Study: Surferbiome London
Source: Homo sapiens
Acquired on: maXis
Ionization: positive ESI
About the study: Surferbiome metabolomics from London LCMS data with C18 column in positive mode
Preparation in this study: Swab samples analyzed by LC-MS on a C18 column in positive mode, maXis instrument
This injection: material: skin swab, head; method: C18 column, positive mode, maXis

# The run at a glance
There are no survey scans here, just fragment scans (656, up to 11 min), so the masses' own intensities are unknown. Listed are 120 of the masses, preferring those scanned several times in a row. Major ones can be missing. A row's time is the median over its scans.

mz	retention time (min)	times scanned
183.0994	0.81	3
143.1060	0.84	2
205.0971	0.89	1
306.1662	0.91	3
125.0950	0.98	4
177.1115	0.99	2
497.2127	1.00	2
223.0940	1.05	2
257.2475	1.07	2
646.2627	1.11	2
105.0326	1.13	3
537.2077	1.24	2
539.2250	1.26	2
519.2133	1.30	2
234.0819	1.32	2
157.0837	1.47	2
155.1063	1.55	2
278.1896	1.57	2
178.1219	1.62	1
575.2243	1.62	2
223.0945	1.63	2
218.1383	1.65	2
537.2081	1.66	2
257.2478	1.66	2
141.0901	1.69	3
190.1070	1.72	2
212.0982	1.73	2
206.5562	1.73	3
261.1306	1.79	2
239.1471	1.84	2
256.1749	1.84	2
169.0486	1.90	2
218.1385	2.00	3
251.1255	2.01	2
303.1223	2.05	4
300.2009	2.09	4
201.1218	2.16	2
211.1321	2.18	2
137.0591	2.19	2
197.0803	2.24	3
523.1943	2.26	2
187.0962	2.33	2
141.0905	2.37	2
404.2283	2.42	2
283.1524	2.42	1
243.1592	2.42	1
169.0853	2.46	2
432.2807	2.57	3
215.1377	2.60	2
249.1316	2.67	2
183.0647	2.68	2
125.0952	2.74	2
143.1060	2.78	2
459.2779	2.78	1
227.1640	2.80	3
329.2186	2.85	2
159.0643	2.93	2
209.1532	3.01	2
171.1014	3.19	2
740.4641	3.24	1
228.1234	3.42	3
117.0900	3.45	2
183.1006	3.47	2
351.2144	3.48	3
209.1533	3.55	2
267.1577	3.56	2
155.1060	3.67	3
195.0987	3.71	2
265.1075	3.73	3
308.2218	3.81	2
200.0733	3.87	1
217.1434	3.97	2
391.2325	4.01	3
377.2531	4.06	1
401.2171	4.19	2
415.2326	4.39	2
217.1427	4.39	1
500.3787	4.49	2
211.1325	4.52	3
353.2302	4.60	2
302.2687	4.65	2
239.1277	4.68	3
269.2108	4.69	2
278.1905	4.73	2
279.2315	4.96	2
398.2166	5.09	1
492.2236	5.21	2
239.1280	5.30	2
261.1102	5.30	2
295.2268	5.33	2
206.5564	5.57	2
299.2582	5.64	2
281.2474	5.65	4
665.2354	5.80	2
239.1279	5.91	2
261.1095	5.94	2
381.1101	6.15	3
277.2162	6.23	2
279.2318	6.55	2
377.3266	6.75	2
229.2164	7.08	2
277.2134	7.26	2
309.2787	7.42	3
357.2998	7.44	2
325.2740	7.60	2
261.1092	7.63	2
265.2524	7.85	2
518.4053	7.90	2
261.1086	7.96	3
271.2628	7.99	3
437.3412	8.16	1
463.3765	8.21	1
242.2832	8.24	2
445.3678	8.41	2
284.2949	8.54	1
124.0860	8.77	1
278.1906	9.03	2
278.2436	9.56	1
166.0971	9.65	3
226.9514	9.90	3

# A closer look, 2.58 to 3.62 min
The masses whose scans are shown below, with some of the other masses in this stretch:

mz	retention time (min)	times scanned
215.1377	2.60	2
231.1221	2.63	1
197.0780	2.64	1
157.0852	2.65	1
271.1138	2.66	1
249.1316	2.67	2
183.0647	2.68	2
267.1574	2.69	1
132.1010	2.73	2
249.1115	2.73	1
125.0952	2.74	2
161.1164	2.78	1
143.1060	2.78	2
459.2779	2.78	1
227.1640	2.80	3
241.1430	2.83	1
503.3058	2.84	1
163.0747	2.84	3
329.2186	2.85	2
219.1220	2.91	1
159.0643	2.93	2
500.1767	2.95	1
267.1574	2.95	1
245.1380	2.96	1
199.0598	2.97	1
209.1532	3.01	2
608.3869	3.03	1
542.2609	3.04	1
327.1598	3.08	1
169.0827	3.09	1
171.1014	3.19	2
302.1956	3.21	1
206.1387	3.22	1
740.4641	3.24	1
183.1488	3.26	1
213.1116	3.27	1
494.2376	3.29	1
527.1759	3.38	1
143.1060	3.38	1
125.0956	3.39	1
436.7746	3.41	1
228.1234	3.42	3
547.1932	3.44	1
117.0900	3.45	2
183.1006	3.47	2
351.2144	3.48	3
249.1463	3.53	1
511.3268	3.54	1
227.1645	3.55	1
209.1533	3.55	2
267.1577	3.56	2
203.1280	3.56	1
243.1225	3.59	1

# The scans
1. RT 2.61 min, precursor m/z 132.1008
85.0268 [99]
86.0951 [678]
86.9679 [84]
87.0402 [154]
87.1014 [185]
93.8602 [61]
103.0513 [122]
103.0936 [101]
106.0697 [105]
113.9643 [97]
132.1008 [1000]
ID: Losses from the precursor: CH2O2 to 86.0951. By mass alone: 86.0951 C5H12N+. Possible markers: 86.0951 (leucine or isoleucine immonium).

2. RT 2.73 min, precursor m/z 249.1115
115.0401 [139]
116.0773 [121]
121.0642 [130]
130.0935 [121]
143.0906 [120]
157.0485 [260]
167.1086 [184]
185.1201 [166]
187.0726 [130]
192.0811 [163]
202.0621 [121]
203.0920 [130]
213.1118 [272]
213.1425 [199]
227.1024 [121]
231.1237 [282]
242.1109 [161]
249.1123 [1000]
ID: Ion formula probably C14H17O4+. A better scan would help confirm this. Much of the strong signal is not assigned to this ion.

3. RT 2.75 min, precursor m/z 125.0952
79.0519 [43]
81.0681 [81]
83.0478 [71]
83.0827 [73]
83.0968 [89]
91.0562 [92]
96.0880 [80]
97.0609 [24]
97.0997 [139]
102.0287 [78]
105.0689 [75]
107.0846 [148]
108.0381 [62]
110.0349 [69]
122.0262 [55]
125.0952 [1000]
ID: Losses from the precursor: H2O to 107.0846, CO to 97.0997, C3H6 to 83.0478, C2H6O to 79.0519. By mass alone: 107.0846 C8H11+.

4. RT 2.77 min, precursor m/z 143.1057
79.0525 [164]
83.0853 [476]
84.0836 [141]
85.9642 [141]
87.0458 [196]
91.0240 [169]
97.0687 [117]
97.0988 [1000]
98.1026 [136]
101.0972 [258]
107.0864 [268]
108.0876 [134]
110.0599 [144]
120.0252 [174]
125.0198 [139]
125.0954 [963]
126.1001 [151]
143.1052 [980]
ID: Losses from the precursor: H2O to 125.0954, CH2O2 to 97.0988, C2H4O2 to 83.0853. By mass alone: 83.0853 C6H11+.

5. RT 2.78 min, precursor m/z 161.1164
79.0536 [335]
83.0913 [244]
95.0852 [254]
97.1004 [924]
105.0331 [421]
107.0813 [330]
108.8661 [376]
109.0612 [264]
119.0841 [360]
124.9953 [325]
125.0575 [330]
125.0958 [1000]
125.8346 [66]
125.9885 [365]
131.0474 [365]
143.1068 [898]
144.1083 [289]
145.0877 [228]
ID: Composition C8H17O3+; not identified further. A better scan would help confirm this.

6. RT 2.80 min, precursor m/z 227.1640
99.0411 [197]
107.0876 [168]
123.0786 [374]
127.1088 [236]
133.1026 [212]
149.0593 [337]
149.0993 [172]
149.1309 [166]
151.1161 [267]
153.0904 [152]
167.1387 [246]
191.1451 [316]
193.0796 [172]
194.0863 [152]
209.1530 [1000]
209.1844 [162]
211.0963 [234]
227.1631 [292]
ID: Composition C13H23O3+; not identified further. Much of the strong signal is not assigned to this ion.

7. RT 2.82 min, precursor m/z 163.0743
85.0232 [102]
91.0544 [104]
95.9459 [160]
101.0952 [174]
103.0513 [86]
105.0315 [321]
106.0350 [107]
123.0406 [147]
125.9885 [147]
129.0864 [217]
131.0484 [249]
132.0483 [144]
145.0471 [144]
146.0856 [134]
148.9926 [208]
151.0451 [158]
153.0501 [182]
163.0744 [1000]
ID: Losses from the precursor: CH4O to 131.0484, H2S to 129.0864. By mass alone: 91.0544 C7H7+. Possible markers: 91.0544 (benzyl or tropylium).

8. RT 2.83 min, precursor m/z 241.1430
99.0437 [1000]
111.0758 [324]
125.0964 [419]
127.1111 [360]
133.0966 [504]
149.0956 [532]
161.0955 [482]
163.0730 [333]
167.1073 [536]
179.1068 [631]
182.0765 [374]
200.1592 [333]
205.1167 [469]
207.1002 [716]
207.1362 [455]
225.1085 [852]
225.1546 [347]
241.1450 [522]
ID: By mass alone: 133.0966 C5H13N2O2+, 125.0964 C8H13O+.

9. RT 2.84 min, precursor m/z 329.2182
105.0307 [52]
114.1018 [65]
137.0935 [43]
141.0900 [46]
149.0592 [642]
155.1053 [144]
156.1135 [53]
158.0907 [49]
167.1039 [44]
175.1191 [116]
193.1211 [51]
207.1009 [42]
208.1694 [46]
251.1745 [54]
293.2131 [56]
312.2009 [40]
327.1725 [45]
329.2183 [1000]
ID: Likely formula C15H28N4O4 ([M+H]+, ion C15H29N4O4+). A better scan would help confirm this.
Annotated peaks:
- m/z 114.1018 C5H12N3+
- m/z 141.0900 C8H13O2+
- m/z 149.0592 C9H9O2+
- m/z 155.1053 C9H15O2+
- m/z 175.1191 C6H15N4O2+
- m/z 193.1211 C12H17O2+
- m/z 207.1009 C12H15O3+
- m/z 208.1694 C13H22NO+
- m/z 251.1745 C14H23N2O2+ loss of CH6N2O2
- m/z 329.2183 C15H29N4O4+ precursor

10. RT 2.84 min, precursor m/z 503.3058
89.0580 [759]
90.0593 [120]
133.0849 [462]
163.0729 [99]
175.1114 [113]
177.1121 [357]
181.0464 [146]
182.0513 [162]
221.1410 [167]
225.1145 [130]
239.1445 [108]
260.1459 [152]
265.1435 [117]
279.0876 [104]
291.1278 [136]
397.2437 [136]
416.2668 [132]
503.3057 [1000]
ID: Composition C22H47O12+; not identified further.

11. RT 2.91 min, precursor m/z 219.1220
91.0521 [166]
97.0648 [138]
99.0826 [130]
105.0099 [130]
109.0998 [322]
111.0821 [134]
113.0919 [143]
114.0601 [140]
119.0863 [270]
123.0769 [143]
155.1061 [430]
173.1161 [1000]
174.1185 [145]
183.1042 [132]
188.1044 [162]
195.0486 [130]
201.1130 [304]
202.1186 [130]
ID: Ion formula probably C10H19O5+.

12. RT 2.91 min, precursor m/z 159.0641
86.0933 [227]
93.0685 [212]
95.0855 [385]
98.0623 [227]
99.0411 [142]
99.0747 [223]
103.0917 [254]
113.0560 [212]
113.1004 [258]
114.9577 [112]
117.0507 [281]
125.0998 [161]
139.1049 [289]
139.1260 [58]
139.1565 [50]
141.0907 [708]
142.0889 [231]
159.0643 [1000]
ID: No annotation.

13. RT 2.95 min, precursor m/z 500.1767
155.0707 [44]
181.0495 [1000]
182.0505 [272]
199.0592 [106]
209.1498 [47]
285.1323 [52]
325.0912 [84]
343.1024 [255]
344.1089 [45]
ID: Likely formula C22H26O12 ([M+NH4]+, ion C22H30NO12+).
Structure candidates for C22H26O12 [M+NH4]+, most likely first:
- 4-Hydroxy-2-methoxyphenol 1-O-(6-O-syringoyl)glucoside, COc1cc(O)ccc1OC1OC(COC(=O)c2cc(OC)c(O)c(OC)c2)C(O)C(O)C1O, p=0.23
- COc1cc(OC2OC(COC(=O)c3cc(OC)c(O)c(OC)c3)C(O)C(O)C2O)ccc1O, p=0.12
- none of these, p=0.65
Annotated peaks:
- m/z 181.0495 C9H9O4+
- m/z 199.0592 C9H11O5+
- m/z 285.1323 C14H21O6+
- m/z 325.0912 C15H17O8+
- m/z 343.1024 C15H19O9+

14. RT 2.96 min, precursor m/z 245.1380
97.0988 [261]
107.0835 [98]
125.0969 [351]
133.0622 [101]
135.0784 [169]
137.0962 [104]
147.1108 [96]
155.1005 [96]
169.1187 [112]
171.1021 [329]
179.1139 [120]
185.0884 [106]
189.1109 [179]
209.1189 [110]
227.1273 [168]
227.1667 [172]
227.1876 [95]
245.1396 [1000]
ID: Losses from the precursor: H2O to 227.1273. By mass alone: 137.0962 C9H13O+.

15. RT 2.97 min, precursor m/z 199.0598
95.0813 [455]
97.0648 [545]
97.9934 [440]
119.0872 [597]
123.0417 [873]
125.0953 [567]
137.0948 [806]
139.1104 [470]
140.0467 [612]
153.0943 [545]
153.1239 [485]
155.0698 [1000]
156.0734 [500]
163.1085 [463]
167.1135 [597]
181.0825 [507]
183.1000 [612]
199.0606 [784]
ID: Tentatively Syringic acid, COc1cc(C(=O)O)cc(OC)c1O (C9H10O5, [M+H]+). Much of the strong signal is not assigned to this ion.

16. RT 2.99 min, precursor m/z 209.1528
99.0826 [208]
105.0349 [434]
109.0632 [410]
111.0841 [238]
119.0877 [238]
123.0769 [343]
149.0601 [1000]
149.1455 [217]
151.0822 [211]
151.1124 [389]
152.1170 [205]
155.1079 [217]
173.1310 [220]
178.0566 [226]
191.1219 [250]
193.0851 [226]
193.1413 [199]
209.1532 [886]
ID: Composition C13H21O2+; not identified further. A better scan would help confirm this. Much of the strong signal is not assigned to this ion.

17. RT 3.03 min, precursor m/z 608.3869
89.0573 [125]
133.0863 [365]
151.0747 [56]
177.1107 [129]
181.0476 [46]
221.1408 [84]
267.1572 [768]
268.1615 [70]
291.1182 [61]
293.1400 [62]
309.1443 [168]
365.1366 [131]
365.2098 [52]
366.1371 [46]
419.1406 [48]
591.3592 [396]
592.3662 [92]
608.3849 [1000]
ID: [M+NH4]+ of C26H54O14; a weak lead is HO-PEG13-OH, OCCOCCOCCOCCOCCOCCOCCOCCOCCOCCOCCOCCOCCO or something close to it.
Structure candidates for C26H54O14 [M+NH4]+, most likely first:
- HO-PEG13-OH, OCCOCCOCCOCCOCCOCCOCCOCCOCCOCCOCCOCCOCCO, p=0.43
- none of these, p=0.57
Annotated peaks:
- m/z 133.0863 C6H13O3+
- m/z 151.0747 C9H11O2+
- m/z 177.1107 C8H17O4+
- m/z 221.1408 C13H19NO2+•
- m/z 267.1572 C15H23O4+
- m/z 591.3592 C26H55O14+ loss of NH3
- m/z 608.3849 C26H58NO14+ precursor

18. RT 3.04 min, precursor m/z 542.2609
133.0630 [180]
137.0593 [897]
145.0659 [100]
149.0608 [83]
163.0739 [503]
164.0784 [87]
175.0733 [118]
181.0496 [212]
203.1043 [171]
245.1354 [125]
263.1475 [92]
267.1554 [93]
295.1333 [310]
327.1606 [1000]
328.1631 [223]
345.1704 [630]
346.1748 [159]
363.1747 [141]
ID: Ion formula probably C26H40NO11+. A better scan would help confirm this.
Annotated peaks:
- m/z 137.0593 C8H9O2+
- m/z 163.0739 C10H11O2+
- m/z 181.0496 C9H9O4+
- m/z 263.1475 C12H23O6+
- m/z 295.1333 C19H19O3+

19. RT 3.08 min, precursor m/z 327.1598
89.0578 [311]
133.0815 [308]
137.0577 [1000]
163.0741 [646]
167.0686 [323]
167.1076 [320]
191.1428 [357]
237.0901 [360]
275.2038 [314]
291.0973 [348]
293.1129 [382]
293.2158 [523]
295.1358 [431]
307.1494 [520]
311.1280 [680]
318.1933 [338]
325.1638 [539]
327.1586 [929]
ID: Ion formula probably C20H23O4+. Much of the strong signal is not assigned to this ion.

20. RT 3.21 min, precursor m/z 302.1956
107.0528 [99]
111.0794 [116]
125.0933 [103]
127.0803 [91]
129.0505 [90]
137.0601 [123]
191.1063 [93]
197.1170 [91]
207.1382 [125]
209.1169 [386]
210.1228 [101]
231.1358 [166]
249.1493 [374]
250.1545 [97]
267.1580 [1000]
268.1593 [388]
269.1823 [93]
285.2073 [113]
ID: Composition C15H28NO5+; not identified further.
Annotated peaks:
- m/z 111.0794 C7H11O+
- m/z 137.0601 C8H9O2+
- m/z 191.1063 C12H15O2+
- m/z 197.1170 C11H17O3+
- m/z 207.1382 C13H19O2+
- m/z 209.1169 C12H17O3+
- m/z 231.1358 C15H19O2+
- m/z 267.1580 C15H23O4+ loss of H2O + NH3

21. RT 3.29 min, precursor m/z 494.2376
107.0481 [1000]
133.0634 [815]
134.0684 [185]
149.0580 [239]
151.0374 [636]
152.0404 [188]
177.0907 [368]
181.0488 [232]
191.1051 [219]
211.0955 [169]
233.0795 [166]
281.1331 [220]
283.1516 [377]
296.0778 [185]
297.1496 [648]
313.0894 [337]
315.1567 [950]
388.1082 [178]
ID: Composition C25H36NO9+; not identified further.
Annotated peaks:
- m/z 107.0481 C7H7O+
- m/z 133.0634 C9H9O+
- m/z 151.0374 C8H7O3+
- m/z 177.0907 C11H13O2+
- m/z 181.0488 C9H9O4+
- m/z 191.1051 C12H15O2+
- m/z 211.0955 C11H15O4+
- m/z 233.0795 C13H13O4+
- m/z 283.1516 C15H23O5+
- m/z 297.1496 C22H19N+•
- m/z 313.0894 C14H17O8+
- m/z 315.1567 C19H23O4+

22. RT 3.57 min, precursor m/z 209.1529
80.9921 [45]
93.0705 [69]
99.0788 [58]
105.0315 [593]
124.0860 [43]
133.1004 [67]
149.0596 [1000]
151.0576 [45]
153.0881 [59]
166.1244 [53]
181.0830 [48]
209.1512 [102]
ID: Composition C13H21O2+; not identified further. A better scan would help confirm this. Much of the strong signal is not assigned to this ion.

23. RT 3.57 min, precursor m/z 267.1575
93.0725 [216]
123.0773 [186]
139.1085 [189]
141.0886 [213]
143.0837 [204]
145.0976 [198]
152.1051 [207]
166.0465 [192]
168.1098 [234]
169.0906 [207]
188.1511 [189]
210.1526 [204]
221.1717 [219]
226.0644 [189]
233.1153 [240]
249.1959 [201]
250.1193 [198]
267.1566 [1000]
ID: Ion formula probably C15H23O4+. A better scan would help confirm this. Much of the strong signal is not assigned to this ion.

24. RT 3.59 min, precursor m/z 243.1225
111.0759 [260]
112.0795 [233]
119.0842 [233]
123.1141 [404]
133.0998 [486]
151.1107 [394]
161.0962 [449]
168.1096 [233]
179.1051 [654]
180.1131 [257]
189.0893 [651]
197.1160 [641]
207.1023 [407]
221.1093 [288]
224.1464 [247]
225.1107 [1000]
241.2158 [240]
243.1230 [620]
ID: Ion formula probably C12H19O5+.

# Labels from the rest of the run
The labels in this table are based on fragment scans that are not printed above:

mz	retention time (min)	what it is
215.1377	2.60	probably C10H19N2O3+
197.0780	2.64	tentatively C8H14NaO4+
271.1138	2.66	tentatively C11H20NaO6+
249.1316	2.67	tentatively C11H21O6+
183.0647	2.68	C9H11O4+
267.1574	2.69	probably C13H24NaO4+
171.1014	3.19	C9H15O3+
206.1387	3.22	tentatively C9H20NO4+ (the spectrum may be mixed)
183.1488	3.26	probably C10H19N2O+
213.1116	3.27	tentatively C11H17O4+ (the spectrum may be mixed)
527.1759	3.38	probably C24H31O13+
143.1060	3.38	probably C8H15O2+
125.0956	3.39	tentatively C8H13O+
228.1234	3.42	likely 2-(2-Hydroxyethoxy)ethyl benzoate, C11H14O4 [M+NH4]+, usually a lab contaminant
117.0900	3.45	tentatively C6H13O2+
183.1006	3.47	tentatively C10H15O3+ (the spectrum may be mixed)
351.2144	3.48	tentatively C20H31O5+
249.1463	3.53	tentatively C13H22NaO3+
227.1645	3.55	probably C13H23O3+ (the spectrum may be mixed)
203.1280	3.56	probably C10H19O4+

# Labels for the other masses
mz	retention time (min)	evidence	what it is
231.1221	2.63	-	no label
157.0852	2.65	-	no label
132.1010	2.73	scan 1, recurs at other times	no label (perhaps background, or a peak's tail)
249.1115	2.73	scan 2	tentatively C14H17O4+ (the spectrum may be mixed)
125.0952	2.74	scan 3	no label
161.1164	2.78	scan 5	probably C8H17O3+
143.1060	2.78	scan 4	no label
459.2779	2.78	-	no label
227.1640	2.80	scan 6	probably C13H23O3+ (the spectrum may be mixed)
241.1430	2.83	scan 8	no label
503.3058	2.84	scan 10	probably C22H47O12+
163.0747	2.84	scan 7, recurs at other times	no label (perhaps background, or a peak's tail)
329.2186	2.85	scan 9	probably C15H28N4O4 [M+H]+
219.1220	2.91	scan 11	tentatively C10H19O5+
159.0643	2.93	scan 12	no label
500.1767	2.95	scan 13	probably C22H26O12 [M+NH4]+
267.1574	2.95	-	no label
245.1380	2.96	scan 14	no label
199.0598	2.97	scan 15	tentatively Syringic acid, C9H10O5 [M+H]+ (the spectrum may be mixed)
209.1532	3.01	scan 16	probably C13H21O2+ (the spectrum may be mixed)
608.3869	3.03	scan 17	tentatively HO-PEG13-OH or an isomer, C26H54O14 [M+NH4]+, usually a lab contaminant
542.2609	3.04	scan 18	tentatively C26H40NO11+
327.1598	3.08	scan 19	tentatively C20H23O4+ (the spectrum may be mixed)
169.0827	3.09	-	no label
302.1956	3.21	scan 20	C15H28NO5+
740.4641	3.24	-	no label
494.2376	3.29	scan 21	C25H36NO9+
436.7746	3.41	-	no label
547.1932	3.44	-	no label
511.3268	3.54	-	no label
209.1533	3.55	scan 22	probably C13H21O2+ (the spectrum may be mixed)
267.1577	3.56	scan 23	tentatively C15H23O4+ (the spectrum may be mixed)
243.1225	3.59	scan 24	tentatively C12H19O5+